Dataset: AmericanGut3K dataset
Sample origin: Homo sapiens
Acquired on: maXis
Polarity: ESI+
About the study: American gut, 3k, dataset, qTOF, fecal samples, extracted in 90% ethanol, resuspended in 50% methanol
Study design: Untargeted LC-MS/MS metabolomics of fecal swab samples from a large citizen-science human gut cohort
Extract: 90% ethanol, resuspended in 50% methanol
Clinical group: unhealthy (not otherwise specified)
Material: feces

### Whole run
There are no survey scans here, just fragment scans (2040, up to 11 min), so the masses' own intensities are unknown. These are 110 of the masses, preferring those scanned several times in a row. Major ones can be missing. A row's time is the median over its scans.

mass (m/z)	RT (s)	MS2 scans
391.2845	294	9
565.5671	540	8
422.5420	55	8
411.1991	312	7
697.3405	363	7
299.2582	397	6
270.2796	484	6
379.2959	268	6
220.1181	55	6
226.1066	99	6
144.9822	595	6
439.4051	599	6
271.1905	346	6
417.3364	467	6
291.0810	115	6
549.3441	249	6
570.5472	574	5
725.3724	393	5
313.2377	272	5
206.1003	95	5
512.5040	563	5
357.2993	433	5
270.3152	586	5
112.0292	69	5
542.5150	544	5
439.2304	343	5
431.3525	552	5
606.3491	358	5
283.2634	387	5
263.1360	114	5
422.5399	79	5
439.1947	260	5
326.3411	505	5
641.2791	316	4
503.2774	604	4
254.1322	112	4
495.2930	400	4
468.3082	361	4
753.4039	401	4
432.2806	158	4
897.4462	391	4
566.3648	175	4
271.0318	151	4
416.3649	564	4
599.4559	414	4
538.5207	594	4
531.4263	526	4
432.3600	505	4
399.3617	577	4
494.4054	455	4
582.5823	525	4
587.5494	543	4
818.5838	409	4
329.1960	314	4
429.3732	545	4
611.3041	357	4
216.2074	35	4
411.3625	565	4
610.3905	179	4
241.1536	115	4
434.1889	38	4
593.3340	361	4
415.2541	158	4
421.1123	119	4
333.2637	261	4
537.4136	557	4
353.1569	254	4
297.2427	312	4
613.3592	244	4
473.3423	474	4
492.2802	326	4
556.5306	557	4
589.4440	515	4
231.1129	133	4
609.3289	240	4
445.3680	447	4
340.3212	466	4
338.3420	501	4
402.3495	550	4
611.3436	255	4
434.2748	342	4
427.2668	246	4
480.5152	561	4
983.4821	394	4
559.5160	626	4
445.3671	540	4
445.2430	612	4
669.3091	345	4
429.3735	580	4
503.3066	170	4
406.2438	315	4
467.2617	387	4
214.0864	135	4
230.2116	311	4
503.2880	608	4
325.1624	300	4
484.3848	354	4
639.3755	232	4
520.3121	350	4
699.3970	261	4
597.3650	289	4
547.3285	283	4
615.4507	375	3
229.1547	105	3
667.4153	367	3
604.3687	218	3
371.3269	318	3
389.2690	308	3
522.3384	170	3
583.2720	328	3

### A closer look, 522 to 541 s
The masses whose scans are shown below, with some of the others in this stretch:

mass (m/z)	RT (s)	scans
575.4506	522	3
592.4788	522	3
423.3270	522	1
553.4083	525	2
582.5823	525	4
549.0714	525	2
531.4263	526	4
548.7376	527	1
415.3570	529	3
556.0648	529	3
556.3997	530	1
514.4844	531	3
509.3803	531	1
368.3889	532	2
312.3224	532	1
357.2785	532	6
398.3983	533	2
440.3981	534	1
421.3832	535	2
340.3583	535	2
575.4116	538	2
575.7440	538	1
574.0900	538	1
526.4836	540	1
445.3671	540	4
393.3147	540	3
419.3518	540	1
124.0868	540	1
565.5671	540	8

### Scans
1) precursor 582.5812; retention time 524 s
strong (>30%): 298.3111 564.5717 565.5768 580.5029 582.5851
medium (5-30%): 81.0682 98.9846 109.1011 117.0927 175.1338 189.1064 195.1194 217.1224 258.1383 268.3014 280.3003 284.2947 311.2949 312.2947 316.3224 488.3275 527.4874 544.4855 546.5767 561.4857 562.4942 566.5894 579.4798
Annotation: Probably Cer 37:0;O2, C37H75NO3, as [M+H]+. Estimated probability 0.78.
Peaks: 109.1011: C8H13+; 175.1338: C9H19O3+; 280.3003: C19H38N+; 284.2947: C18H38NO+; 298.3111: C19H40NO+; 311.2949: C20H39O2+; 564.5717: C37H74NO2+; 582.5851: precursor

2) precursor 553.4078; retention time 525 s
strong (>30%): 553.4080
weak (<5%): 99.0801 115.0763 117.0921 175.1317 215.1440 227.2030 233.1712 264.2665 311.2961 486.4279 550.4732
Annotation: The ion is C30H58NaO7+. Another ion of the same compound would help confirm this.

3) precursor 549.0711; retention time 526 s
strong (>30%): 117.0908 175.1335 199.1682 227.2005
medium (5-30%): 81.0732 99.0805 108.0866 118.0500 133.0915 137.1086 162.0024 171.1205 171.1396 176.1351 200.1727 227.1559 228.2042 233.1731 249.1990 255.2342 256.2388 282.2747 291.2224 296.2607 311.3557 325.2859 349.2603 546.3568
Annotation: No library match. Formula: undetermined. Low-mass fragments fit 118.0500 C4H8NO3+, 117.0908 C6H13O2+, 99.0805 C6H11O+.

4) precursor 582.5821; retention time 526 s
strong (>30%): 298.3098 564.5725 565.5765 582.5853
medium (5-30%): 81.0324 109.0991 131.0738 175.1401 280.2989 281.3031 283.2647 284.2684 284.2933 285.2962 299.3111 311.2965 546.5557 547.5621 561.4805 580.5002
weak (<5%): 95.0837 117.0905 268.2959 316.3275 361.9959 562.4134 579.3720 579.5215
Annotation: Tentatively the lipid Cer 37:0;O2 (C37H75NO3, [M+H]+). A better scan would help confirm this. Estimated probability 0.69.
Peaks: 117.0905: C6H13O2+; 298.3098: C19H40NO+; 564.5725: C37H74NO2+; 582.5853: precursor

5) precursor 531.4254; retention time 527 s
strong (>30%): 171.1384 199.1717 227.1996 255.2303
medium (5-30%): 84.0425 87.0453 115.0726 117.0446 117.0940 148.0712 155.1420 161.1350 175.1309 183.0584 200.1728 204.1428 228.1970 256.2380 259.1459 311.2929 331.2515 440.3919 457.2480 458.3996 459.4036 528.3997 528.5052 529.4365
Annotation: The ion is C30H59O7+. A better scan would help confirm this.

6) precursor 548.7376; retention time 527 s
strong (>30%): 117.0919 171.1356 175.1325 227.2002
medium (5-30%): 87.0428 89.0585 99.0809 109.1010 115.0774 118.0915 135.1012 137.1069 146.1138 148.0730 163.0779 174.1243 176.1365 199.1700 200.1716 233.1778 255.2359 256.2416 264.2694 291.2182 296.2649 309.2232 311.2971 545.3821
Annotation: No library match. Formula: undetermined. Low-mass fragments fit 174.1243 C7H16N3O2+, 137.1069 C8H13N2+, 135.1012 C6H15O3+, 109.1010 C8H13+, 99.0809 C6H11O+.

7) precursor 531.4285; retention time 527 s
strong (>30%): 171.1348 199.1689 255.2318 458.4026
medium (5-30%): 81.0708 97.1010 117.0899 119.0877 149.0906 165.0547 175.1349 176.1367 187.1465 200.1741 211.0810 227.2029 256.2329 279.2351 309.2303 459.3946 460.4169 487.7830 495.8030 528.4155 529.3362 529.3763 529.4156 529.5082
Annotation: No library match. Formula: undetermined. Low-mass fragments fit 97.1010 C7H13+.

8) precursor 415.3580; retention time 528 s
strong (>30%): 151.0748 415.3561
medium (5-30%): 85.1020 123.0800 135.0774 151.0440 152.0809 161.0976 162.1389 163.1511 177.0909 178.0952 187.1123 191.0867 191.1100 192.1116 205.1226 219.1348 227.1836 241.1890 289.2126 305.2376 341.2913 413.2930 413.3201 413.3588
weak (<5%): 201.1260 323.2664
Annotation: Best ion formula, uncertain: C28H47O2+. A better scan would help confirm this. Estimated probability 0.90.
Possible structures for C28H46O2 [M+H]+ (probability): CC(C)=CCCC(C)CCCC(C)CCCC1(C)CCc2cc(O)c(C)c(C)c2O1: 11%; CC(=CCCC1(C)CCc2cc(O)c(C)c(C)c2O1)CCCC(C)CCCC(C)C: 10%; CC(=CCCC(C)CCCC1(C)CCc2cc(O)c(C)c(C)c2O1)CCCC(C)C: 9%; CC(C)=CCCC(C)CCCC(C)CCCC1(C)CCc2c(C)c(O)cc(C)c2O1: 8%; CC(=CCCC(C)CCCC1(C)CCc2c(C)c(O)cc(C)c2O1)CCCC(C)C: 7%; other: 55%
Peaks: 85.1020: C6H13+; 123.0800: C8H11O+; 151.0748: C9H11O2+; 177.0909: C11H13O2+; 187.1123: C13H15O+; 205.1226: C13H17O2+; 415.3561: precursor

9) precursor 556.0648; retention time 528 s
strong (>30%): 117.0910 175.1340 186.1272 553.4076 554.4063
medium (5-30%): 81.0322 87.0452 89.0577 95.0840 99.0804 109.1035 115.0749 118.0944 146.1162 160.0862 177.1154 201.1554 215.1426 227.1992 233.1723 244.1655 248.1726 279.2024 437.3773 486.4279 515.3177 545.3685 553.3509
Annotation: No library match. Formula: undetermined. Low-mass fragments fit 117.0910 C6H13O2+, 99.0804 C6H11O+.

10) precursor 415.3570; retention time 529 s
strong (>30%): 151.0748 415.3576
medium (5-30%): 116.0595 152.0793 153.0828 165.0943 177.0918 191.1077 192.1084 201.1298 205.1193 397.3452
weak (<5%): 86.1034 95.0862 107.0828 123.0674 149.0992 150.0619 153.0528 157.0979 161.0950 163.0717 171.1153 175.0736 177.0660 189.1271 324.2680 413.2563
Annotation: Best ion formula, uncertain: C28H47O2+. A better scan would help confirm this. Estimated probability 0.80.
Possible structures for C28H46O2 [M+H]+ (probability): CC(=CCCC(C)CCCC1(C)CCc2cc(O)c(C)c(C)c2O1)CCCC(C)C: 7%; CC(C)=CCCC(C)CCCC(C)CCCC1(C)CCc2cc(O)c(C)c(C)c2O1: 7%; CC(=CCCC1(C)CCc2cc(O)c(C)c(C)c2O1)CCCC(C)CCCC(C)C: 6%; dehydro-gamma-tocopherol, Cc1c(O)cc2c(c1C)OC(C)(CCCC(C)CCCC(C)CCCC(C)C)C=C2: 6%; CC(=CCCC(C)CCCC1(C)CCc2c(C)c(O)cc(C)c2O1)CCCC(C)C: 5%; other: 69%
Peaks: 151.0748: C9H11O2+; 177.0918: C11H13O2+; 191.1077: C12H15O2+; 415.3576: precursor

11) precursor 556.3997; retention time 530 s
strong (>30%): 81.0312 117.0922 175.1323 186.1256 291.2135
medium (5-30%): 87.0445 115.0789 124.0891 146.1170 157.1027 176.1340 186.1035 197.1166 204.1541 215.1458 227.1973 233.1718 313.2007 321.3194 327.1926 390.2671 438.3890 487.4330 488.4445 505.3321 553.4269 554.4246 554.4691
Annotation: Best ion formula, uncertain: C34H54NO5+. A better scan would help confirm this.

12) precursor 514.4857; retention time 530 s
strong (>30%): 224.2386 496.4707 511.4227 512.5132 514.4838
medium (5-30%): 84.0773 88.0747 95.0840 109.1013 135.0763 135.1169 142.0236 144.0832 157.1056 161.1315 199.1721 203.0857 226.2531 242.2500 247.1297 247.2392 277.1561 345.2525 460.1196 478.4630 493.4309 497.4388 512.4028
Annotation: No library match. Formula: undetermined. Low-mass fragments fit 135.1169 C10H15+, 109.1013 C8H13+.

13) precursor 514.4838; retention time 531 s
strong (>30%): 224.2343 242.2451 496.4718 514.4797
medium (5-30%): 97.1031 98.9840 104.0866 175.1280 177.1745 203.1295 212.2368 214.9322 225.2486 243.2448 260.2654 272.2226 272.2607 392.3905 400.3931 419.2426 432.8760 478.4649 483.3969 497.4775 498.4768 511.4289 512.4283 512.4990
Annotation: Likely formula C31H63NO4 ([M+H]+, ion C31H64NO4+).

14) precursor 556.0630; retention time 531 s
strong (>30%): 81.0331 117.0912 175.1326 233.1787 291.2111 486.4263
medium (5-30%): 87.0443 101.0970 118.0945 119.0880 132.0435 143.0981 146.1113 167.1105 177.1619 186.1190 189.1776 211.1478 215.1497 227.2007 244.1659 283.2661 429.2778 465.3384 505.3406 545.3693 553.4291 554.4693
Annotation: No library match. Formula: undetermined. Low-mass fragments fit 117.0912 C6H13O2+, 87.0443 C4H7O2+, 81.0331 C5H5O+.

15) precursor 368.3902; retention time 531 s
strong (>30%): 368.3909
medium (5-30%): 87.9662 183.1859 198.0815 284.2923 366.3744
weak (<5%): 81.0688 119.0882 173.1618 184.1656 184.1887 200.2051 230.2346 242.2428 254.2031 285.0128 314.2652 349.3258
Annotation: Best ion formula, uncertain: C24H50NO+. A better scan would help confirm this.

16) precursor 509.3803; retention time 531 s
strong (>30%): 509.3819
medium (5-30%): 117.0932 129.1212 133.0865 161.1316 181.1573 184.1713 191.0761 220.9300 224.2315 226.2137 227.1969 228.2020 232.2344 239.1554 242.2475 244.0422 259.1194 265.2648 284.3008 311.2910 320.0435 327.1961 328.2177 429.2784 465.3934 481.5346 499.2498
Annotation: Best ion formula, uncertain: C28H54NaO6+. Another ion of the same compound would help confirm this.

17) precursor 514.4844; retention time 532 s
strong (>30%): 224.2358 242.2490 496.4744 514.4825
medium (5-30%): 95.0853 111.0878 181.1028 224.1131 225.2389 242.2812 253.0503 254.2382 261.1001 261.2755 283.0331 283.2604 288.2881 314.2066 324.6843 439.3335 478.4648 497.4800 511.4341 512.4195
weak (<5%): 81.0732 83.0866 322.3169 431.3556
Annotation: The ion is C31H64NO4+.

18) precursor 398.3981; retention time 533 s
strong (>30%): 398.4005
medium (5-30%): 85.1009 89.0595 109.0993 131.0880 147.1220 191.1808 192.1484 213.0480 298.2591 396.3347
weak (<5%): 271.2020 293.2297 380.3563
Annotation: Best ion formula, uncertain: C25H52NO2+. A better scan would help confirm this.

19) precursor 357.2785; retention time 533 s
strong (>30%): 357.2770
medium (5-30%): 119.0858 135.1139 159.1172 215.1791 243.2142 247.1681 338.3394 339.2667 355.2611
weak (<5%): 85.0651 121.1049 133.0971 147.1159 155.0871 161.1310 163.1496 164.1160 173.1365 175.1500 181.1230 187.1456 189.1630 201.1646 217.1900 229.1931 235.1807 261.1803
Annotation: The ion is C24H37O2+.

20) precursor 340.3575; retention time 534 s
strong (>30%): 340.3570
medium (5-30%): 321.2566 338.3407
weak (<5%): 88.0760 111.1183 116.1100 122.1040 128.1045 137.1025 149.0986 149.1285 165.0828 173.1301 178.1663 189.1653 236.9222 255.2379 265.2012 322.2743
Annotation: Best ion formula, uncertain: C22H46NO+.

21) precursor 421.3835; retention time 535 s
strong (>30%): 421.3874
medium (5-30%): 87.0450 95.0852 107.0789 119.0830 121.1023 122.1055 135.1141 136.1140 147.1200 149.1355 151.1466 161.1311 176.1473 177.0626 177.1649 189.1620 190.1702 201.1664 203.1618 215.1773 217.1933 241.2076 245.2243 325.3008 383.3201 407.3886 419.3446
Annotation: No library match. Formula: undetermined. Low-mass fragments fit 95.0852 C7H11+.

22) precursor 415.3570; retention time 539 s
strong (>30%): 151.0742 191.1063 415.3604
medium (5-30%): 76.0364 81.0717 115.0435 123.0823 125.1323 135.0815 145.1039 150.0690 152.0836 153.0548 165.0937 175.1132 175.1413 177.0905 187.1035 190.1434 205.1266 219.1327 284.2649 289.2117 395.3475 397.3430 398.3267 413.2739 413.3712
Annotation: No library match. Formula: undetermined. Low-mass fragments fit 153.0548 C8H9O3+, 125.1323 C9H17+.

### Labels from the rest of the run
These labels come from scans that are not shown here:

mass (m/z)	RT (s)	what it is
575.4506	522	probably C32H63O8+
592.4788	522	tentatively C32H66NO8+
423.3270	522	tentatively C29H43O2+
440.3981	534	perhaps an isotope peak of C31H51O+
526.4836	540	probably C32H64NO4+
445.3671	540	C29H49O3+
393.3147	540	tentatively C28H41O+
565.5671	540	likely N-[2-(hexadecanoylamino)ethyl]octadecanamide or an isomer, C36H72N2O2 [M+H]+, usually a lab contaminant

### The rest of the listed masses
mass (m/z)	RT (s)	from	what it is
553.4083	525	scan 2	probably C30H58NaO7+
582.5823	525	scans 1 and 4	likely Cer 37:0;O2, C37H75NO3 [M+H]+
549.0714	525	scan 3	not assigned
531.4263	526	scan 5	probably C30H59O7+
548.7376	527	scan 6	not assigned
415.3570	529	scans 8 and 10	tentatively C28H47O2+
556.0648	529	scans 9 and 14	not assigned
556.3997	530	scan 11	tentatively C34H54NO5+
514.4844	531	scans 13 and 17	probably C31H63NO4 [M+H]+
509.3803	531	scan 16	tentatively C28H54NaO6+
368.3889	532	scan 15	tentatively C24H50NO+
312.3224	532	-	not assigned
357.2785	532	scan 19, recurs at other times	probably C24H37O2+ (perhaps background, or a peak's tail)
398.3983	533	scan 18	tentatively C25H52NO2+
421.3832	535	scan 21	not assigned
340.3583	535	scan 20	tentatively C22H46NO+
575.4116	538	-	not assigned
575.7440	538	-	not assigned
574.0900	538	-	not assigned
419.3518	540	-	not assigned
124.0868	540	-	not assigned